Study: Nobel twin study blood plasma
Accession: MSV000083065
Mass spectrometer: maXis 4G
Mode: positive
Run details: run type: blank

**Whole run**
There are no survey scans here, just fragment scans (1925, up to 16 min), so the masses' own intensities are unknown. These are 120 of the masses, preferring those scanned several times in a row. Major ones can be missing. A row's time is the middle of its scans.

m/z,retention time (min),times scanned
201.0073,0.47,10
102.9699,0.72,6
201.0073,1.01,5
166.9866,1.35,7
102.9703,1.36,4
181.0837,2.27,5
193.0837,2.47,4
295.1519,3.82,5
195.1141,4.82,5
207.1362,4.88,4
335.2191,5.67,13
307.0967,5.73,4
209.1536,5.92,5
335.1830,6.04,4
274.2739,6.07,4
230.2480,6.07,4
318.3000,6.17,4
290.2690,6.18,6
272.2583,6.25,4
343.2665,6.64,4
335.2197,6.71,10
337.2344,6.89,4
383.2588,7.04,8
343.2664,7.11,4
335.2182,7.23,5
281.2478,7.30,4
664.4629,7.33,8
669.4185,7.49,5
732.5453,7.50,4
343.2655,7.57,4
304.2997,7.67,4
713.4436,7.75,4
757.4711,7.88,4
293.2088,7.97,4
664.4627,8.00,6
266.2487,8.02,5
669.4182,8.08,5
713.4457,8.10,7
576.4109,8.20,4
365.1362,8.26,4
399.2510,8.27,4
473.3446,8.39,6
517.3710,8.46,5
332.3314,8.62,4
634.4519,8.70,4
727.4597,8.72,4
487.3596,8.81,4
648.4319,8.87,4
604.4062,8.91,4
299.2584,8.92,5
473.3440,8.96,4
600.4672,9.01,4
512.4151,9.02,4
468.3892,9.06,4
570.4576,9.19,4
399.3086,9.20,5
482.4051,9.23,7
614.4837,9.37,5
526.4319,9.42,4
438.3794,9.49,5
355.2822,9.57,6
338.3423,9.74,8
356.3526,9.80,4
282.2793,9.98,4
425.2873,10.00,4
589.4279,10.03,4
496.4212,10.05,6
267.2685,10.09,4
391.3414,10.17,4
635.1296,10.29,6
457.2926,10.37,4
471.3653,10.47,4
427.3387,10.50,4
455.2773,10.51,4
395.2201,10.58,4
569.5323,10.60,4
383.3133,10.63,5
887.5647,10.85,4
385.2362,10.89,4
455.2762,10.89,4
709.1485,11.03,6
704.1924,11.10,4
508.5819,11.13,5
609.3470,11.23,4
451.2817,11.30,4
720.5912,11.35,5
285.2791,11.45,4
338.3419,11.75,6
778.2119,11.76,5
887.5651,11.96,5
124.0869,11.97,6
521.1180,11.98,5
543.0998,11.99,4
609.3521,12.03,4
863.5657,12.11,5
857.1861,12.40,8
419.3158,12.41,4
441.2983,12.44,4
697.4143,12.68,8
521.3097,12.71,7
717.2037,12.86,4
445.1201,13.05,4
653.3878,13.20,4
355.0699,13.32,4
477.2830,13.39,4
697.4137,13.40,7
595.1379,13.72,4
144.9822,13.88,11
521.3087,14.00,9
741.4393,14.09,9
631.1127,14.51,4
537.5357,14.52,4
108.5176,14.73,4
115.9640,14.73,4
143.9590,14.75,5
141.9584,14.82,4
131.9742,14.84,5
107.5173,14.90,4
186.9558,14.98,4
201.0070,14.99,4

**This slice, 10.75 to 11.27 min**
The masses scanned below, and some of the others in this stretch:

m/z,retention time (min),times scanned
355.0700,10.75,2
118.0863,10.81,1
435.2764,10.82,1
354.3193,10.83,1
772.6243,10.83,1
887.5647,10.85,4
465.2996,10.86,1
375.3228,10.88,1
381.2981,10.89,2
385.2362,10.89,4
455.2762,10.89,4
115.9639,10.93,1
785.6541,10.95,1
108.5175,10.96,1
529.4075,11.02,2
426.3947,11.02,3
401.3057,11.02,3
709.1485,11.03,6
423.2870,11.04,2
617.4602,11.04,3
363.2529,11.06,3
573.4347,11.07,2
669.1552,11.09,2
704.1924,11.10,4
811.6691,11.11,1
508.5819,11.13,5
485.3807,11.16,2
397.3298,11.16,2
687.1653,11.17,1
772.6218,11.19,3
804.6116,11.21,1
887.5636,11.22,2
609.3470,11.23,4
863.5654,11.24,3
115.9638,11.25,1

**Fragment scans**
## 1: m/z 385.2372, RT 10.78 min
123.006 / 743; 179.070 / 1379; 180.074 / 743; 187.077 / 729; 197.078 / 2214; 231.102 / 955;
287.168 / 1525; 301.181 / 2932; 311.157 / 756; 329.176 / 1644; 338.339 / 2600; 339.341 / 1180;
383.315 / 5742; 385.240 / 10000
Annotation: Ion formula probably C24H33O4+.

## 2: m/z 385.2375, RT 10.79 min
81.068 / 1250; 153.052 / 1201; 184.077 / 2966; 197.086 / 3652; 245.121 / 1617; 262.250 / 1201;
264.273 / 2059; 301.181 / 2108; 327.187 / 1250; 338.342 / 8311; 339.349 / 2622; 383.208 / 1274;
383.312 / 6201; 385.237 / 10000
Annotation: Formula: undetermined. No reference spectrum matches.

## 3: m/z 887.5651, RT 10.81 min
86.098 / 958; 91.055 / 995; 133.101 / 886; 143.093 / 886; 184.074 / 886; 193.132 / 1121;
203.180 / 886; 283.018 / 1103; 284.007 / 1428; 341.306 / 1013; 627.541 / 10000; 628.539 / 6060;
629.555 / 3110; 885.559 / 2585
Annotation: Ion formula probably C47H84O13P+. This scan alone may not settle the call.

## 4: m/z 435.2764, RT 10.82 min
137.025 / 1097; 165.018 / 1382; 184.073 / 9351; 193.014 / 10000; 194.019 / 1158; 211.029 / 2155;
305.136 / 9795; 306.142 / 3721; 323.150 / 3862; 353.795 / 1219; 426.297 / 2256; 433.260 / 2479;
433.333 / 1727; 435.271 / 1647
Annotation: Formula: undetermined. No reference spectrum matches.

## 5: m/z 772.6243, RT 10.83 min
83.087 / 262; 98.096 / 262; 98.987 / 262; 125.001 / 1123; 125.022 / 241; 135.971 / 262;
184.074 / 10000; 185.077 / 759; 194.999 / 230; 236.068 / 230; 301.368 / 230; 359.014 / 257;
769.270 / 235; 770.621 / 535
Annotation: Lipid: PC O-36:2 (C44H86NO7P, [M+H]+). Sum composition; the individual chains are not resolved.
Fragment ions:
  184.074 = C5H15NO4P+
  125.001 = C2H6O4P+

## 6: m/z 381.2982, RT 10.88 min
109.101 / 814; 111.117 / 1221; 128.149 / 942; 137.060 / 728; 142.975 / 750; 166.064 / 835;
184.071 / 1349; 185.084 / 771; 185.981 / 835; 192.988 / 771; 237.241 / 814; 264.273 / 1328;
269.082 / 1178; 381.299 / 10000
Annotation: Low-mass fragments fit 111.117 C8H15+, 109.101 C8H13+. Formula: undetermined. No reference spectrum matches.

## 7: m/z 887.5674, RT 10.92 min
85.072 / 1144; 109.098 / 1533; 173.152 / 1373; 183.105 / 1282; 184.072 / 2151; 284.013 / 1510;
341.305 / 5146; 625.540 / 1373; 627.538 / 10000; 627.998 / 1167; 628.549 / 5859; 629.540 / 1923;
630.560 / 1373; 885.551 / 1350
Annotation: Ion formula probably C47H84O13P+. This scan alone may not settle the call. (p = 0.73).
Fragment ions:
  630.560 = C41H74O4+•
  627.538 = C41H71O4+
  625.540 = C38H73O6+
  341.305 = C21H41O3+

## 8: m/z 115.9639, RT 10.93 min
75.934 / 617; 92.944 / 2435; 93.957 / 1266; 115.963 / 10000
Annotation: Reads as inorganic or metal-containing ion. This scan alone may not settle the call. (p = 0.78)

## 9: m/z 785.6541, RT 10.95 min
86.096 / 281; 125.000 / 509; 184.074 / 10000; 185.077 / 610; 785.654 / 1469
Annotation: SM 40:2;O2, C45H89N2O6P, [M+H]+; sphingomyelin by its class-specific fragments.
Fragment ions:
  785.654 = C45H90N2O6P+ (precursor)
  184.074 = C5H15NO4P+
  125.000 = C2H6O4P+

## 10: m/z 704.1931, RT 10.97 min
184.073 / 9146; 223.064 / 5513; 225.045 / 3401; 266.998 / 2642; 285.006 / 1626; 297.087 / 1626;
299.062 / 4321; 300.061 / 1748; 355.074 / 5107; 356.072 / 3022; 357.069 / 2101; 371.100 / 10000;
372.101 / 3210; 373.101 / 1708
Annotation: Reads as siloxane background ion. (p = 0.95)

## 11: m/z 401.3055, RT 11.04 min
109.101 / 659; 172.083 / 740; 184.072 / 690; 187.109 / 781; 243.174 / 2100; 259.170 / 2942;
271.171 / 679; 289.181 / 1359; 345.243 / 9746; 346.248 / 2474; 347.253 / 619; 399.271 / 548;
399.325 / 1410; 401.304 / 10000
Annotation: Ion formula C26H41O3+; adduct and structure open. (p = 0.92).
Fragment ions:
  401.304 = C26H41O3+ (precursor)
  345.243 = C22H33O3+ (loss of C4H8)
  289.181 = C18H25O3+ (loss of C8H16)
  259.170 = C17H23O2+ (loss of C9H18O)
  243.174 = C17H23O+ (loss of C9H18O2)
  109.101 = C8H13+

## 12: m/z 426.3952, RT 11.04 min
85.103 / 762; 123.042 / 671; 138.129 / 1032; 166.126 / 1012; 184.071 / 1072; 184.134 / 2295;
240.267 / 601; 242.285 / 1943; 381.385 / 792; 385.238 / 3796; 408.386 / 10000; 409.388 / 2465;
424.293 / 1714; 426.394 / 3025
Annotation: Ion formula probably C26H52NO3+.

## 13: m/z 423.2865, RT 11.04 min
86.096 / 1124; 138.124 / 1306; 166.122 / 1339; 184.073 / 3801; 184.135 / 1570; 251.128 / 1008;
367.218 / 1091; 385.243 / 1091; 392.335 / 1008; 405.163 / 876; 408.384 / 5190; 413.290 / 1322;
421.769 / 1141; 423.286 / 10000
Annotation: Low-mass fragments fit 86.096 C5H12N+. Formula: undetermined. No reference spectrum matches.

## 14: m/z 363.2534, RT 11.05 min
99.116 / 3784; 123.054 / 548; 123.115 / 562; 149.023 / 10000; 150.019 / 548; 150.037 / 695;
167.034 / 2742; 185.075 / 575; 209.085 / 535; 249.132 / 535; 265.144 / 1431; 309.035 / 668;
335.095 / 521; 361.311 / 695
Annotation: C22H35O4+; most likely C22H34O4 as [M+H]+. No structure assigned. (p = 0.82).
Ranked candidates for C22H34O4 [M+H]+:
  Diheptyl phthalate, CCCCCCCOC(=O)c1ccccc1C(=O)OCCCCCCC (17%)
  Diisoheptyl phthalate, CC(C)CCCCOC(=O)c1ccccc1C(=O)OCCCCC(C)C (12%)
  bis(3-methylhexyl) benzene-1,2-dicarboxylate, CCCC(C)CCOC(=O)c1ccccc1C(=O)OCCC(C)CCC (3%)
  not listed (68%)
Fragment ions:
  265.144 = C15H21O4+ (loss of C7H14)
  167.034 = C8H7O4+ (loss of C14H28)
  149.023 = C8H5O3+
  99.116 = C7H15+

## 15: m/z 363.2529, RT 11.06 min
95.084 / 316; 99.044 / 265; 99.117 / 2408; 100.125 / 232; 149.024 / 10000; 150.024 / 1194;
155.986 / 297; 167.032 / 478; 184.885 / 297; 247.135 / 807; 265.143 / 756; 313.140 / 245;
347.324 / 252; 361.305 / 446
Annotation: C22H35O4+; most likely C22H34O4 as [M+H]+. No structure assigned. This scan alone may not settle the call. (p = 0.77).
Ranked candidates for C22H34O4 [M+H]+:
  Diheptyl phthalate, CCCCCCCOC(=O)c1ccccc1C(=O)OCCCCCCC (15%)
  Diisoheptyl phthalate, CC(C)CCCCOC(=O)c1ccccc1C(=O)OCCCCC(C)C (11%)
  bis(3-methylhexyl) benzene-1,2-dicarboxylate, CCCC(C)CCOC(=O)c1ccccc1C(=O)OCCC(C)CCC (3%)
  not listed (71%)
Fragment ions:
  265.143 = C15H21O4+ (loss of C7H14)
  149.024 = C8H5O3+
  99.117 = C7H15+

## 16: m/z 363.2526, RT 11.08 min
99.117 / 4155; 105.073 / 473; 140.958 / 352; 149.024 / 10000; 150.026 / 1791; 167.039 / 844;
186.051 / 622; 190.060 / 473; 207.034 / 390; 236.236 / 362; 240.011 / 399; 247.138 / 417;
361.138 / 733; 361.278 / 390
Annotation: C22H35O4+; most likely C22H34O4 as [M+H]+. No structure assigned. This scan alone may not settle the call. (p = 0.77).
Ranked candidates for C22H34O4 [M+H]+:
  Diheptyl phthalate, CCCCCCCOC(=O)c1ccccc1C(=O)OCCCCCCC (15%)
  Diisoheptyl phthalate, CC(C)CCCCOC(=O)c1ccccc1C(=O)OCCCCC(C)C (11%)
  bis(3-methylhexyl) benzene-1,2-dicarboxylate, CCCC(C)CCOC(=O)c1ccccc1C(=O)OCCC(C)CCC (3%)
  not listed (71%)
Fragment ions:
  149.024 = C8H5O3+
  99.117 = C7H15+

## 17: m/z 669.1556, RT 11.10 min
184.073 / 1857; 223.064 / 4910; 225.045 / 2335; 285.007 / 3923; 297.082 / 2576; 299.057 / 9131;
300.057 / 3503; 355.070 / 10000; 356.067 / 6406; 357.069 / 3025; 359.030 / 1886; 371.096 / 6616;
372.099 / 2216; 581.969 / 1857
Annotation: Reads as siloxane background ion. This scan alone may not settle the call. (p = 0.93)

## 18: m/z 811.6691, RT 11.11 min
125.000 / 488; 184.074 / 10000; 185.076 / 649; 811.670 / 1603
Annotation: Fragments are those of a sphingomyelin. Mass fits SM 42:3;O2, C47H91N2O6P, as [M+H]+.
Fragment ions:
  811.670 = C47H92N2O6P+ (precursor)
  184.074 = C5H15NO4P+
  125.000 = C2H6O4P+

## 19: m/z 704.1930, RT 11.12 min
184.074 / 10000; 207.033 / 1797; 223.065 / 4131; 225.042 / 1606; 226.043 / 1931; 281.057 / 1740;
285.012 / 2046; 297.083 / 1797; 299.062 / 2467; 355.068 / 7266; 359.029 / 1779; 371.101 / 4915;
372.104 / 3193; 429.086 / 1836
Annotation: Reads as siloxane background ion. (p = 0.95)

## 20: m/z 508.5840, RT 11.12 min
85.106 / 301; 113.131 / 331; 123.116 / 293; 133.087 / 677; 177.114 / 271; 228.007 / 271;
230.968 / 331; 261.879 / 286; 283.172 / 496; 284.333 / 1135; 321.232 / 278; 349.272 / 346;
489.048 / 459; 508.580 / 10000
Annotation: Low-mass fragments fit 133.087 C6H13O3+, 123.116 C9H15+. Commonly read as 133.087 (polyethylene glycol unit), though other structures fit. Formula: undetermined. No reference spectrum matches.

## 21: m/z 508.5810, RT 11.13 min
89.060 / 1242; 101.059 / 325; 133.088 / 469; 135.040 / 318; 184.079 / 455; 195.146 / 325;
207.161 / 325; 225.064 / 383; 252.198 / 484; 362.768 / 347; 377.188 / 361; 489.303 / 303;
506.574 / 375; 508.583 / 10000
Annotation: Low-mass fragments fit 89.060 C4H9O2+. Commonly read as 89.060 (polyethylene glycol unit), though other structures fit. Formula: undetermined. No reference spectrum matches.

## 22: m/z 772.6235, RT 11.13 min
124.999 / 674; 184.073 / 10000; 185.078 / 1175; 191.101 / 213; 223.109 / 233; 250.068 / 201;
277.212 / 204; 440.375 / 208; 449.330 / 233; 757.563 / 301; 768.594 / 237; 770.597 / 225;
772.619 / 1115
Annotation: Lipid: PC O-36:2 (C44H86NO7P, [M+H]+). Sum composition; the individual chains are not resolved.
Fragment ions:
  772.619 = C44H87NO7P+ (precursor)
  184.073 = C5H15NO4P+
  124.999 = C2H6O4P+

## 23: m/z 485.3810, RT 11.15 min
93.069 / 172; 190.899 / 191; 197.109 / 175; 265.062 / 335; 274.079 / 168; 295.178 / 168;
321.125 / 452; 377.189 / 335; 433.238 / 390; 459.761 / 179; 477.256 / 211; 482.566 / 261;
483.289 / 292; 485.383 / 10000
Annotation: Low-mass fragments fit 93.069 C7H9+. Formula: undetermined. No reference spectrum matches.

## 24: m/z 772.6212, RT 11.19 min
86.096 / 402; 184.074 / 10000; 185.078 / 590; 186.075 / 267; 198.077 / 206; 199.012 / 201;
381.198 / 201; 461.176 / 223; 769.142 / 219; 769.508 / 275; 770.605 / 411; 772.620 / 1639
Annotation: Lipid: PC O-36:2 (C44H86NO7P, [M+H]+).
Fragment ions:
  772.620 = C44H87NO7P+ (precursor)
  184.074 = C5H15NO4P+
  86.096 = C5H12N+

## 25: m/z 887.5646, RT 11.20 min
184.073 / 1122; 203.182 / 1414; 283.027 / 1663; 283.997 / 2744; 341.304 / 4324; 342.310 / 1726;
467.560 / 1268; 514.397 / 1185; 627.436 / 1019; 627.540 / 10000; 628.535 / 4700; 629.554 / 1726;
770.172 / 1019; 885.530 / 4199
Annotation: Ion formula probably C47H84O13P+. This scan alone may not settle the call.

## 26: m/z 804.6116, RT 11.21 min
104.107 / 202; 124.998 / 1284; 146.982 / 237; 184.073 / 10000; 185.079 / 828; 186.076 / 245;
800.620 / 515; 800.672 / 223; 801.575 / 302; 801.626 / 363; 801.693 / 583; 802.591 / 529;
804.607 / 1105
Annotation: Tentatively the lipid PC 36:1;O (C44H86NO9P, [M+H]+). (p = 0.54).
Fragment ions:
  804.607 = C44H87NO9P+ (precursor)
  184.073 = C5H15NO4P+

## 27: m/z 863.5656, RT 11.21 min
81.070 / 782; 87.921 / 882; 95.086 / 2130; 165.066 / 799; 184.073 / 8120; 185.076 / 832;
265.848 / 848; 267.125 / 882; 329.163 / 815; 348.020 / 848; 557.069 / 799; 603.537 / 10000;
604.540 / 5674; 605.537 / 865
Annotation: Low-mass fragments fit 95.086 C7H11+, 81.070 C6H9+. Formula: undetermined. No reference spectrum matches.

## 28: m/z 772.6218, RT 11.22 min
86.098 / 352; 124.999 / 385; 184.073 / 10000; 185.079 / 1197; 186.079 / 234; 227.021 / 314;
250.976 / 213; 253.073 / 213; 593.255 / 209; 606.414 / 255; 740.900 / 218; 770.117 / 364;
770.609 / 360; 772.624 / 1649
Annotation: Lipid: PC O-36:2 (C44H86NO7P, [M+H]+). Sum composition; the individual chains are not resolved.
Fragment ions:
  772.624 = C44H87NO7P+ (precursor)
  184.073 = C5H15NO4P+

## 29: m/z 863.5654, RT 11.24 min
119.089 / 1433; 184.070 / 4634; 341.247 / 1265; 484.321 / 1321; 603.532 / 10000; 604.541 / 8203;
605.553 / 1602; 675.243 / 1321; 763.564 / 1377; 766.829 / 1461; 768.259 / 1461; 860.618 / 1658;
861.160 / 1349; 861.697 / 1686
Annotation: Formula: undetermined. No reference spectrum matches.

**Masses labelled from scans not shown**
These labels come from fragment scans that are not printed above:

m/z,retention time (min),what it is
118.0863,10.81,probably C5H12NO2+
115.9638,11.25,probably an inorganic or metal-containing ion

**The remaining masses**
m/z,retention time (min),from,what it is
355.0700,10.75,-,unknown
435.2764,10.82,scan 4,unknown
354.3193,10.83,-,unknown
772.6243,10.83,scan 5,"PC O-36:2, C44H86NO7P [M+H]+"
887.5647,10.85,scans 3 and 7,tentatively C47H84O13P+
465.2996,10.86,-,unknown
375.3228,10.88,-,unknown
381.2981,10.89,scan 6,unknown
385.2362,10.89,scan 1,tentatively C24H33O4+
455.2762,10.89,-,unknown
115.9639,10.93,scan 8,probably an inorganic or metal-containing ion
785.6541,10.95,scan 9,"SM 40:2;O2, C45H89N2O6P [M+H]+"
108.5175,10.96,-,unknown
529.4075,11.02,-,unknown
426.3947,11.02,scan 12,tentatively C26H52NO3+
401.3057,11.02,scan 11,C26H41O3+
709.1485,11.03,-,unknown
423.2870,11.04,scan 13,unknown
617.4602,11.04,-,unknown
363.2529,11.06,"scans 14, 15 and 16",probably C22H34O4 [M+H]+
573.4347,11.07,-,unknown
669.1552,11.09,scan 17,probably a siloxane background ion
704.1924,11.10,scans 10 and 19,probably a siloxane background ion
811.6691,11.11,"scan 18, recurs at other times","SM 42:3;O2, C47H91N2O6P [M+H]+ (perhaps background, or a peak's tail)"
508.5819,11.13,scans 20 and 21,unknown
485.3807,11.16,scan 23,unknown
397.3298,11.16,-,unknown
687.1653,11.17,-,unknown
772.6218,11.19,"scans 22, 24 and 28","PC O-36:2, C44H86NO7P [M+H]+"
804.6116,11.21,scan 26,"tentatively PC 36:1;O, C44H86NO9P [M+H]+"
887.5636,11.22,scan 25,tentatively C47H84O13P+
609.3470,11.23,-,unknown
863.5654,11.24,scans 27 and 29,unknown